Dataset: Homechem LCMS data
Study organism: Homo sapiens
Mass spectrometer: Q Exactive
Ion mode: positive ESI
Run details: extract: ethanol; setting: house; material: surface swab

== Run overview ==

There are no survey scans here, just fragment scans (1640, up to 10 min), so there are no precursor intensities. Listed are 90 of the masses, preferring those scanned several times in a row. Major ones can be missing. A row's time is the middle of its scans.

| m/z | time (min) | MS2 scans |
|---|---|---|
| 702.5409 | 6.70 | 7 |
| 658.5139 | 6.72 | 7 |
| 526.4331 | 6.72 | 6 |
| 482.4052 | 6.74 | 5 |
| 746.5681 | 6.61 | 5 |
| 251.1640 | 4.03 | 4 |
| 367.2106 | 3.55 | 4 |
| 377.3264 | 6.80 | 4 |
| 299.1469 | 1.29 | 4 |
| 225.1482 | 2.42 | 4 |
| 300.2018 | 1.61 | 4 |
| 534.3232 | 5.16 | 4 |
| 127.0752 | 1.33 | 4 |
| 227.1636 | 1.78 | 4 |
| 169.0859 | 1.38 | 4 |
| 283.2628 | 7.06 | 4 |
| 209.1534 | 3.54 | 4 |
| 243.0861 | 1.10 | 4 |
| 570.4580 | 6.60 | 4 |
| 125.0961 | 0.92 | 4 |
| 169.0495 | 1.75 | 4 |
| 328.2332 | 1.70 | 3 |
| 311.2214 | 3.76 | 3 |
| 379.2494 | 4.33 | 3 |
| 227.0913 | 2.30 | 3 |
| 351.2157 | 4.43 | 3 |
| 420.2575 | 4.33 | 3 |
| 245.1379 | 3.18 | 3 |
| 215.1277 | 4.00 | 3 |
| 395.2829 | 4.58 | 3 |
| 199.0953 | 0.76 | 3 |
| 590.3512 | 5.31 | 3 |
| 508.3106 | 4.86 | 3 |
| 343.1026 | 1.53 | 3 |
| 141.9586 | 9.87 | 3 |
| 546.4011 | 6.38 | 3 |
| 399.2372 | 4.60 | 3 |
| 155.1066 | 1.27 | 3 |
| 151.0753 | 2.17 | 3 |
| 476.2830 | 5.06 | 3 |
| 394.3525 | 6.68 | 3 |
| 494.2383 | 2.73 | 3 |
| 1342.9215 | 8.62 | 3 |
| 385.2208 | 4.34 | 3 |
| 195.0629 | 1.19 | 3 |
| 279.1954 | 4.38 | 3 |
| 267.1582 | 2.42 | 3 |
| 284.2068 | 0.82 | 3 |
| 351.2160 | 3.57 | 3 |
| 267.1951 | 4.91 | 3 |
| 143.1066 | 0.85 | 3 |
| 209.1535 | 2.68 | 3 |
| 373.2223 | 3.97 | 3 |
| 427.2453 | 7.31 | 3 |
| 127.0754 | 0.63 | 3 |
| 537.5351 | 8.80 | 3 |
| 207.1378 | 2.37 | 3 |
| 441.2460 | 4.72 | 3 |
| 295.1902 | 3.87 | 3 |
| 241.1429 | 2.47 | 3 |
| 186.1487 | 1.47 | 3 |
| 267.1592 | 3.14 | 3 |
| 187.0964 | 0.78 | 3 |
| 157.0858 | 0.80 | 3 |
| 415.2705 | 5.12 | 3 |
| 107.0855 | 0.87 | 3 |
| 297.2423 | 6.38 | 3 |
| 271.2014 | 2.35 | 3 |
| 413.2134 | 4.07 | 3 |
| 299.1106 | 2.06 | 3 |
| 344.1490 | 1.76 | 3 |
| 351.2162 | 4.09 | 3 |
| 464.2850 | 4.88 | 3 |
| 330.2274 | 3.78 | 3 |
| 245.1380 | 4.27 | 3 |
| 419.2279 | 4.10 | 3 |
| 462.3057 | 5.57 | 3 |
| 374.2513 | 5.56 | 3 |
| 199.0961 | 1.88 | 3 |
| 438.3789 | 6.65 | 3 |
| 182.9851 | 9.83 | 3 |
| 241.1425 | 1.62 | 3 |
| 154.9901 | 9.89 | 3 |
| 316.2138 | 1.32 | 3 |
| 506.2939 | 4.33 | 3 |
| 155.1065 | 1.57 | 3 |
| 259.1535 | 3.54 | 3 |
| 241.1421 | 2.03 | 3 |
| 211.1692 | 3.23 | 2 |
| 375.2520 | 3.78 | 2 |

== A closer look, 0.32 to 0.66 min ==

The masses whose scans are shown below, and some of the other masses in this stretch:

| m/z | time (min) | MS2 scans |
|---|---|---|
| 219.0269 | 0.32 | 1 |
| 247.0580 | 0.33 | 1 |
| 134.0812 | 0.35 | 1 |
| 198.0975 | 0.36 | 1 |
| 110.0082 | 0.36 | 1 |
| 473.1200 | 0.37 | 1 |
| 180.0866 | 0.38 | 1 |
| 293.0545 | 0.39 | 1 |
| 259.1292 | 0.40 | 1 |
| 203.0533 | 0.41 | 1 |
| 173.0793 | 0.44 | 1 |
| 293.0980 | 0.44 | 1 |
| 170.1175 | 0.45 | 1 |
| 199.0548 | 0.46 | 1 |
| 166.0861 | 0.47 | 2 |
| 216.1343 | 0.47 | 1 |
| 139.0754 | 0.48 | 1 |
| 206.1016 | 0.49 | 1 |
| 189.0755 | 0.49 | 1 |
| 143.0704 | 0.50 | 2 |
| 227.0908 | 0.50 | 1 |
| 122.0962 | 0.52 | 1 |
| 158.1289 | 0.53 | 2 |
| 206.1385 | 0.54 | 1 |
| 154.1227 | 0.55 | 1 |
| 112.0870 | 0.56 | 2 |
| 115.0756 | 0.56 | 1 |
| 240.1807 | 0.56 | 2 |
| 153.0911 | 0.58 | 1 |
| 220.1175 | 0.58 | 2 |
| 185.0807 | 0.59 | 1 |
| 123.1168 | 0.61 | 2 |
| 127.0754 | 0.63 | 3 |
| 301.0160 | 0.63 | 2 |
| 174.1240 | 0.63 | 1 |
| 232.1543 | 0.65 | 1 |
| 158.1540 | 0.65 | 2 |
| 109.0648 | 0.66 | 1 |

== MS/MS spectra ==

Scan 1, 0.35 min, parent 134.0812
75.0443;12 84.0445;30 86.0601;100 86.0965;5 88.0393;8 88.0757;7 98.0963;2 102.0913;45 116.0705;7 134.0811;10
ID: Ion C5H12NO3+, likely [M+H]+ of C5H11NO3; structure open.
Peaks:
- 75.0443 C3H7O2+
- 84.0445 C4H6NO+
- 86.0601 C4H8NO+
- 88.0393 C3H6NO2+
- 88.0757 C4H10NO+
- 116.0705 C5H10NO2+
- 134.0811 precursor

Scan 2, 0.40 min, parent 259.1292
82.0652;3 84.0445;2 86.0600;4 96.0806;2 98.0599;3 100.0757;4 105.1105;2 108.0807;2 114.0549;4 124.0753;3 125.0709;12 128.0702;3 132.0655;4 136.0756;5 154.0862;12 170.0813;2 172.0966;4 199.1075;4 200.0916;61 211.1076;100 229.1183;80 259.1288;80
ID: Best ion formula, uncertain: C11H19N2O5+.
Peaks:
- 100.0757 C5H10NO+
- 114.0549 C5H8NO2+
- 125.0709 C6H9N2O+
- 132.0655 C5H10NO3+
- 136.0756 C8H10NO+
- 154.0862 C8H12NO2+
- 200.0916 C9H14NO4+
- 211.1076 C10H15N2O3+
- 229.1183 C10H17N2O4+
- 259.1288 precursor

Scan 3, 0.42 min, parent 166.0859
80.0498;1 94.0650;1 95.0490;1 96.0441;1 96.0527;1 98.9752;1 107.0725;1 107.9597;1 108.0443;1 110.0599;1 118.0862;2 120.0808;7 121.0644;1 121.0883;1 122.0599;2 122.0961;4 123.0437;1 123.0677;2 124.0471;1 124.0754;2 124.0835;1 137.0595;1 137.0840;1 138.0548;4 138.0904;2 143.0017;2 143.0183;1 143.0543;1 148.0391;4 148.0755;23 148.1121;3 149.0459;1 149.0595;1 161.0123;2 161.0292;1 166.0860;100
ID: The ion is C9H12NO2+.
Peaks:
- 94.0650 C6H8N+
- 108.0443 C6H6NO+
- 120.0808 C8H10N+
- 122.0599 C7H8NO+
- 122.0961 C8H12N+
- 124.0754 C7H10NO+
- 138.0548 C7H8NO2+
- 138.0904 C8H12NO+
- 148.0755 C9H10NO+
- 166.0860 precursor

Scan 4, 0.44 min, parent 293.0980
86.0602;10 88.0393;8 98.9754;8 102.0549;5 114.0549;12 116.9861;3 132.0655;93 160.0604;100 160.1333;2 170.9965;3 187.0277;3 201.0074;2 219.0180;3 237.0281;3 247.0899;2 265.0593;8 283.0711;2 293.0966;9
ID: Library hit: EDTA; C10H16N2O8; [M+H]+; C(C(=O)O)N(CCN(CC(=O)O)CC(=O)O)CC(=O)O. Regioisomers cannot be ruled out by MS2.
Peaks:
- 86.0602 C4H8NO+
- 88.0393 C3H6NO2+
- 102.0549 C4H8NO2+
- 114.0549 C5H8NO2+
- 132.0655 C5H10NO3+
- 160.0604 C6H10NO4+ (piece *CCN(CC(=O)O)CC(=O)O)
- 293.0966 precursor

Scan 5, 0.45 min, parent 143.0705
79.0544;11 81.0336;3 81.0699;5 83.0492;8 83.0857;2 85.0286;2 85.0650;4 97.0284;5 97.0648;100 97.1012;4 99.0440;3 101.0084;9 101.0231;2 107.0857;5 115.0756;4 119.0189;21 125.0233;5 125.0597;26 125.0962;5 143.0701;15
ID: The ion is C7H11O3+.
Peaks:
- 79.0544 C6H7+
- 81.0699 C6H9+
- 83.0492 C5H7O+
- 85.0650 C5H9O+
- 97.0284 C5H5O2+
- 97.0648 C6H9O+
- 115.0756 C6H11O2+
- 125.0597 C7H9O2+
- 143.0701 precursor

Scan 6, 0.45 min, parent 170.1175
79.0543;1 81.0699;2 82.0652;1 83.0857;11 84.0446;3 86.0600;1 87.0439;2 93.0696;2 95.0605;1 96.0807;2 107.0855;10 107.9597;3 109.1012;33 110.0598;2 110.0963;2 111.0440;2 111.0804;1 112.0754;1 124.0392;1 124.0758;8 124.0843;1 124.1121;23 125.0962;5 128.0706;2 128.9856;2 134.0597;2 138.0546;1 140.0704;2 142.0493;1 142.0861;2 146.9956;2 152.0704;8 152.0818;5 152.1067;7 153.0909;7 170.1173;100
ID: Ion C9H16NO2+, likely [M+H]+ of C9H15NO2; structure open.
Peaks:
- 81.0699 C6H9+
- 82.0652 C5H8N+
- 83.0857 C6H11+
- 84.0446 C4H6NO+
- 87.0439 C4H7O2+
- 93.0696 C7H9+
- 96.0807 C6H10N+
- 107.0855 C8H11+
- 109.1012 C8H13+
- 110.0598 C6H8NO+
- 110.0963 C7H12N+
- 111.0440 C6H7O2+
- 124.0758 C7H10NO+
- 124.1121 C8H14N+
- 128.0706 C6H10NO2+
- 140.0704 C7H10NO2+
- 142.0861 C7H12NO2+
- 152.1067 C9H14NO+
- 153.0909 C9H13O2+
- 170.1173 precursor

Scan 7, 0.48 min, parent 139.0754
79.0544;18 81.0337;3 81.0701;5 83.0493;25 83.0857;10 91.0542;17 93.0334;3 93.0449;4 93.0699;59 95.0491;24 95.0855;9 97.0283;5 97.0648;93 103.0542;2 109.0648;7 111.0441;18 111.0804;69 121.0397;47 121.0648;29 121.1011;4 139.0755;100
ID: The ion is C8H11O2+.
Peaks:
- 79.0544 C6H7+
- 81.0701 C6H9+
- 83.0493 C5H7O+
- 83.0857 C6H11+
- 91.0542 C7H7+
- 93.0699 C7H9+
- 95.0491 C6H7O+
- 95.0855 C7H11+
- 97.0283 C5H5O2+
- 97.0648 C6H9O+
- 109.0648 C7H9O+
- 111.0441 C6H7O2+
- 111.0804 C7H11O+
- 121.0648 C8H9O+
- 139.0755 precursor

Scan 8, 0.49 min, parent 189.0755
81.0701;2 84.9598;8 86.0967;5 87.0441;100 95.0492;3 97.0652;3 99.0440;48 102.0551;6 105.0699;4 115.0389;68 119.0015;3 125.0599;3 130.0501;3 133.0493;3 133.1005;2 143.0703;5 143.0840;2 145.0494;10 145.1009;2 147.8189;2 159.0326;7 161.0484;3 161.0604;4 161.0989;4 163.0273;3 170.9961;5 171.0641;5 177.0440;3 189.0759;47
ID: The ion is C8H13O5+.
Peaks:
- 87.0441 C4H7O2+
- 99.0440 C5H7O2+
- 115.0389 C5H7O3+
- 143.0703 C7H11O3+
- 145.0494 C6H9O4+
- 189.0759 precursor

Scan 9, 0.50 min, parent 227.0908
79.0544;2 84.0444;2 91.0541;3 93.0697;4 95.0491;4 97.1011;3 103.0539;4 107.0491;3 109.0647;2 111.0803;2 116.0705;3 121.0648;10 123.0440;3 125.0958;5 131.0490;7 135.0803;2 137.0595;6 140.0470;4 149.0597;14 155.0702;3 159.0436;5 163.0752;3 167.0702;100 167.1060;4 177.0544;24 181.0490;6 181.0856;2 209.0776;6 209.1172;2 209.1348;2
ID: Ion C11H15O5+, likely [M+H]+ of C11H14O5; structure open.
Peaks:
- 93.0697 C7H9+
- 103.0539 C8H7+
- 121.0648 C8H9O+
- 131.0490 C9H7O+
- 137.0595 C8H9O2+
- 149.0597 C9H9O2+
- 159.0436 C10H7O2+
- 167.0702 C9H11O3+
- 177.0544 C10H9O3+
- 181.0490 C9H9O4+

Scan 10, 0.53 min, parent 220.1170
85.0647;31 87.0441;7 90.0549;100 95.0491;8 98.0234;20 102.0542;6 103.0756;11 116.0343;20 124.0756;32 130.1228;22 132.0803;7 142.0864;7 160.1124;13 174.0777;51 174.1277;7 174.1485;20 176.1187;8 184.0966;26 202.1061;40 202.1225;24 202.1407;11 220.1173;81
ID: The ion is C9H18NO5+.
Possible structures for C9H17NO5 [M+H]+ (probability):
- pantothenic acid, CC(C)(CO)C(O)C(=O)NCCC(=O)O: 43%
- none of these: 57%
Peaks:
- 85.0647 C5H9O+
- 87.0441 C4H7O2+
- 90.0549 C3H8NO2+
- 95.0491 C6H7O+
- 98.0234 C4H4NO2+
- 102.0542 C4H8NO2+
- 103.0756 C5H11O2+
- 116.0343 C4H6NO3+
- 124.0756 C7H10NO+
- 130.1228 C7H16NO+
- 142.0864 C7H12NO2+
- 184.0966 C9H14NO3+
- 220.1173 precursor

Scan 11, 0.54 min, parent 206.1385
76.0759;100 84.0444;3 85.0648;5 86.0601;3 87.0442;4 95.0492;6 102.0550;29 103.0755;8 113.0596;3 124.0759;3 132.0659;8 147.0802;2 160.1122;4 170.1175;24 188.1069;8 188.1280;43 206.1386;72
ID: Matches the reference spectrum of Dexpanthenol. Formula C9H19NO4, ion [M+H]+, structure CC(C)(CO)C(O)C(=O)NCCCO. Isomers are not excluded. Belongs to Lipids and lipid-like molecules > Fatty Acyls.
Peaks:
- 76.0759 C3H10NO+
- 84.0444 C4H6NO+
- 85.0648 C5H9O+
- 86.0601 C4H8NO+
- 95.0492 C6H7O+
- 102.0550 C4H8NO2+ (piece *C(=O)NCCCO)
- 103.0755 C5H11O2+ (piece *C(O)C(C)(C)CO)
- 113.0596 C6H9O2+
- 124.0759 C7H10NO+
- 170.1175 C9H16NO2+
- 188.1280 C9H18NO3+
- 206.1386 precursor

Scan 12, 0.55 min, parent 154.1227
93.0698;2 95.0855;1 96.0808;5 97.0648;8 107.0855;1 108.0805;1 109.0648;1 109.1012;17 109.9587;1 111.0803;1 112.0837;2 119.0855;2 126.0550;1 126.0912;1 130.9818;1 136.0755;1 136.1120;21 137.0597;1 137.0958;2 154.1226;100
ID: The ion is C9H16NO+.
Peaks:
- 93.0698 C7H9+
- 95.0855 C7H11+
- 96.0808 C6H10N+
- 97.0648 C6H9O+
- 107.0855 C8H11+
- 109.0648 C7H9O+
- 109.1012 C8H13+
- 111.0803 C7H11O+
- 119.0855 C9H11+
- 126.0912 C7H12NO+
- 136.1120 C9H14N+
- 137.0958 C9H13O+
- 154.1226 precursor

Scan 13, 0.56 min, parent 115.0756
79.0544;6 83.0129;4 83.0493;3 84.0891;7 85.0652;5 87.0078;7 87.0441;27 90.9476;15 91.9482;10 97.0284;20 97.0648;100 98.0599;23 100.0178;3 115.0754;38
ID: Ion C6H11O2+, likely [M+H]+ of C6H10O2; structure open.
Possible structures for C6H10O2 [M+H]+ (probability):
- 3-hexenoic acid, CCC=CCC(=O)O: 7%
- Adipaldehyde, O=CCCCCC=O: 6%
- 4-methyl-2-oxopentanal, CC(C)CC(=O)C=O: 5%
- 2,3-hexanedione, CCCC(=O)C(C)=O: 5%
- Hexane-2,5-dione, CC(=O)CCC(C)=O: 4%
- none of these: 73%
Peaks:
- 79.0544 C6H7+
- 85.0652 C5H9O+
- 87.0441 C4H7O2+
- 97.0648 C6H9O+
- 115.0754 precursor

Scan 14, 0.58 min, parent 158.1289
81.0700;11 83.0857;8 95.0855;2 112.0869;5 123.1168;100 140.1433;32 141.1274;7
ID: Best ion formula, uncertain: C7H16N3O+. A better scan would help confirm this. Much of the strong signal is not assigned to this ion.

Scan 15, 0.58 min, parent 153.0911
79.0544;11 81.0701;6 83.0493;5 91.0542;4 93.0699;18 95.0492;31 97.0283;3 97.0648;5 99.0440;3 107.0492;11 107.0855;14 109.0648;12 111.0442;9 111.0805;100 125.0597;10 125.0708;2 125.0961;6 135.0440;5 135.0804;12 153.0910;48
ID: The ion is C9H13O2+.
Peaks:
- 79.0544 C6H7+
- 81.0701 C6H9+
- 83.0493 C5H7O+
- 91.0542 C7H7+
- 93.0699 C7H9+
- 95.0492 C6H7O+
- 97.0648 C6H9O+
- 107.0492 C7H7O+
- 107.0855 C8H11+
- 109.0648 C7H9O+
- 111.0442 C6H7O2+
- 111.0805 C7H11O+
- 125.0597 C7H9O2+
- 153.0910 precursor

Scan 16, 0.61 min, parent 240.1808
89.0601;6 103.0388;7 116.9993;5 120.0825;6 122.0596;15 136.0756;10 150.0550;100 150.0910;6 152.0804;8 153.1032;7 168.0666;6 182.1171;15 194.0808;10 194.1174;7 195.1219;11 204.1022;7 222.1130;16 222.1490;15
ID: The ion is C10H26NO5+. A better scan would help confirm this.

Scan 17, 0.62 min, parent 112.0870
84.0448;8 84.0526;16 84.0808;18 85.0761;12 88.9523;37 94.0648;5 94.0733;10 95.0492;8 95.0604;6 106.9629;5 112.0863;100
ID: The ion is C5H10N3+.

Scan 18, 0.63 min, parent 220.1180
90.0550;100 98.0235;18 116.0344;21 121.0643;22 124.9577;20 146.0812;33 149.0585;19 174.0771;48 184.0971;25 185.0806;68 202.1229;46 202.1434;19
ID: Ion C9H18NO5+, likely [M+H]+ of C9H17NO5; structure open.
Possible structures for C9H17NO5 [M+H]+ (probability):
- pantothenic acid, CC(C)(CO)C(O)C(=O)NCCC(=O)O: 43%
- 3-(4,6-dihydroxyhexanoylamino)propanoic acid, O=C(O)CCNC(=O)CCC(O)CCO: 3%
- none of these: 54%
Peaks:
- 90.0550 C3H8NO2+
- 98.0235 C4H4NO2+
- 116.0344 C4H6NO3+
- 121.0643 C8H9O+
- 146.0812 C6H12NO3+
- 184.0971 C9H14NO3+
- 185.0806 C9H13O4+

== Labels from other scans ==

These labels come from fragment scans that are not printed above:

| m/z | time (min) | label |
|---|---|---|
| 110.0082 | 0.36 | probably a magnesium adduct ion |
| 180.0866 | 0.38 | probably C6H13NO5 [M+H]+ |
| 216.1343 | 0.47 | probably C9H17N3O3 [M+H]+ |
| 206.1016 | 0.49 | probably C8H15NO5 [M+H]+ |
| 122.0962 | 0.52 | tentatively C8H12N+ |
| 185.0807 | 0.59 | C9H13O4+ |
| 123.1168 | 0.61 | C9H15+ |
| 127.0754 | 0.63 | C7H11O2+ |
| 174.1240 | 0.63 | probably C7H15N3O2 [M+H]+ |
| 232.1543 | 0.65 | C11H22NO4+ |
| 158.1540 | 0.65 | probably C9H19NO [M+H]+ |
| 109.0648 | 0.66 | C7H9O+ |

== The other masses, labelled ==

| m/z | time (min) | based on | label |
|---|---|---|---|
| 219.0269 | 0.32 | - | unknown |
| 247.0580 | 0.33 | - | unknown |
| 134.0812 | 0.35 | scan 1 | probably C5H11NO3 [M+H]+ |
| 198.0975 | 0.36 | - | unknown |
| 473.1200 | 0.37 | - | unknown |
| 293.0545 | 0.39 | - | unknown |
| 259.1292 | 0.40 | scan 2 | tentatively C11H19N2O5+ |
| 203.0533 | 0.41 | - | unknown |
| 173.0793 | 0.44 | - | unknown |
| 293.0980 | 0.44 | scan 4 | putatively EDTA, C10H16N2O8 [M+H]+, usually a lab contaminant |
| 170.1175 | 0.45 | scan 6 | probably C9H15NO2 [M+H]+ |
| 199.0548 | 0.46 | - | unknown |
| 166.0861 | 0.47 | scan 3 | C9H12NO2+ |
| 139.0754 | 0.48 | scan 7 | C8H11O2+ |
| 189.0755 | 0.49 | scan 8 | C8H13O5+ |
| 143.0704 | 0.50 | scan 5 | C7H11O3+ |
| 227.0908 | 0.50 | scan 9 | probably C11H14O5 [M+H]+ |
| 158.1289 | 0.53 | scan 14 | tentatively C7H16N3O+ (the spectrum may be mixed) |
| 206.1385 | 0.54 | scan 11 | putatively Dexpanthenol, C9H19NO4 [M+H]+ |
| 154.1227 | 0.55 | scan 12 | C9H16NO+ |
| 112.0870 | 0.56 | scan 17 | probably C5H10N3+ |
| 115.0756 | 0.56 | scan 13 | probably C6H10O2 [M+H]+ |
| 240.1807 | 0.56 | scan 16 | probably C10H26NO5+ |
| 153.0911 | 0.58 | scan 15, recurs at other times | C9H13O2+ (perhaps background, or a peak's tail) |
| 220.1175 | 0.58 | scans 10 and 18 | probably C9H17NO5 [M+H]+ |
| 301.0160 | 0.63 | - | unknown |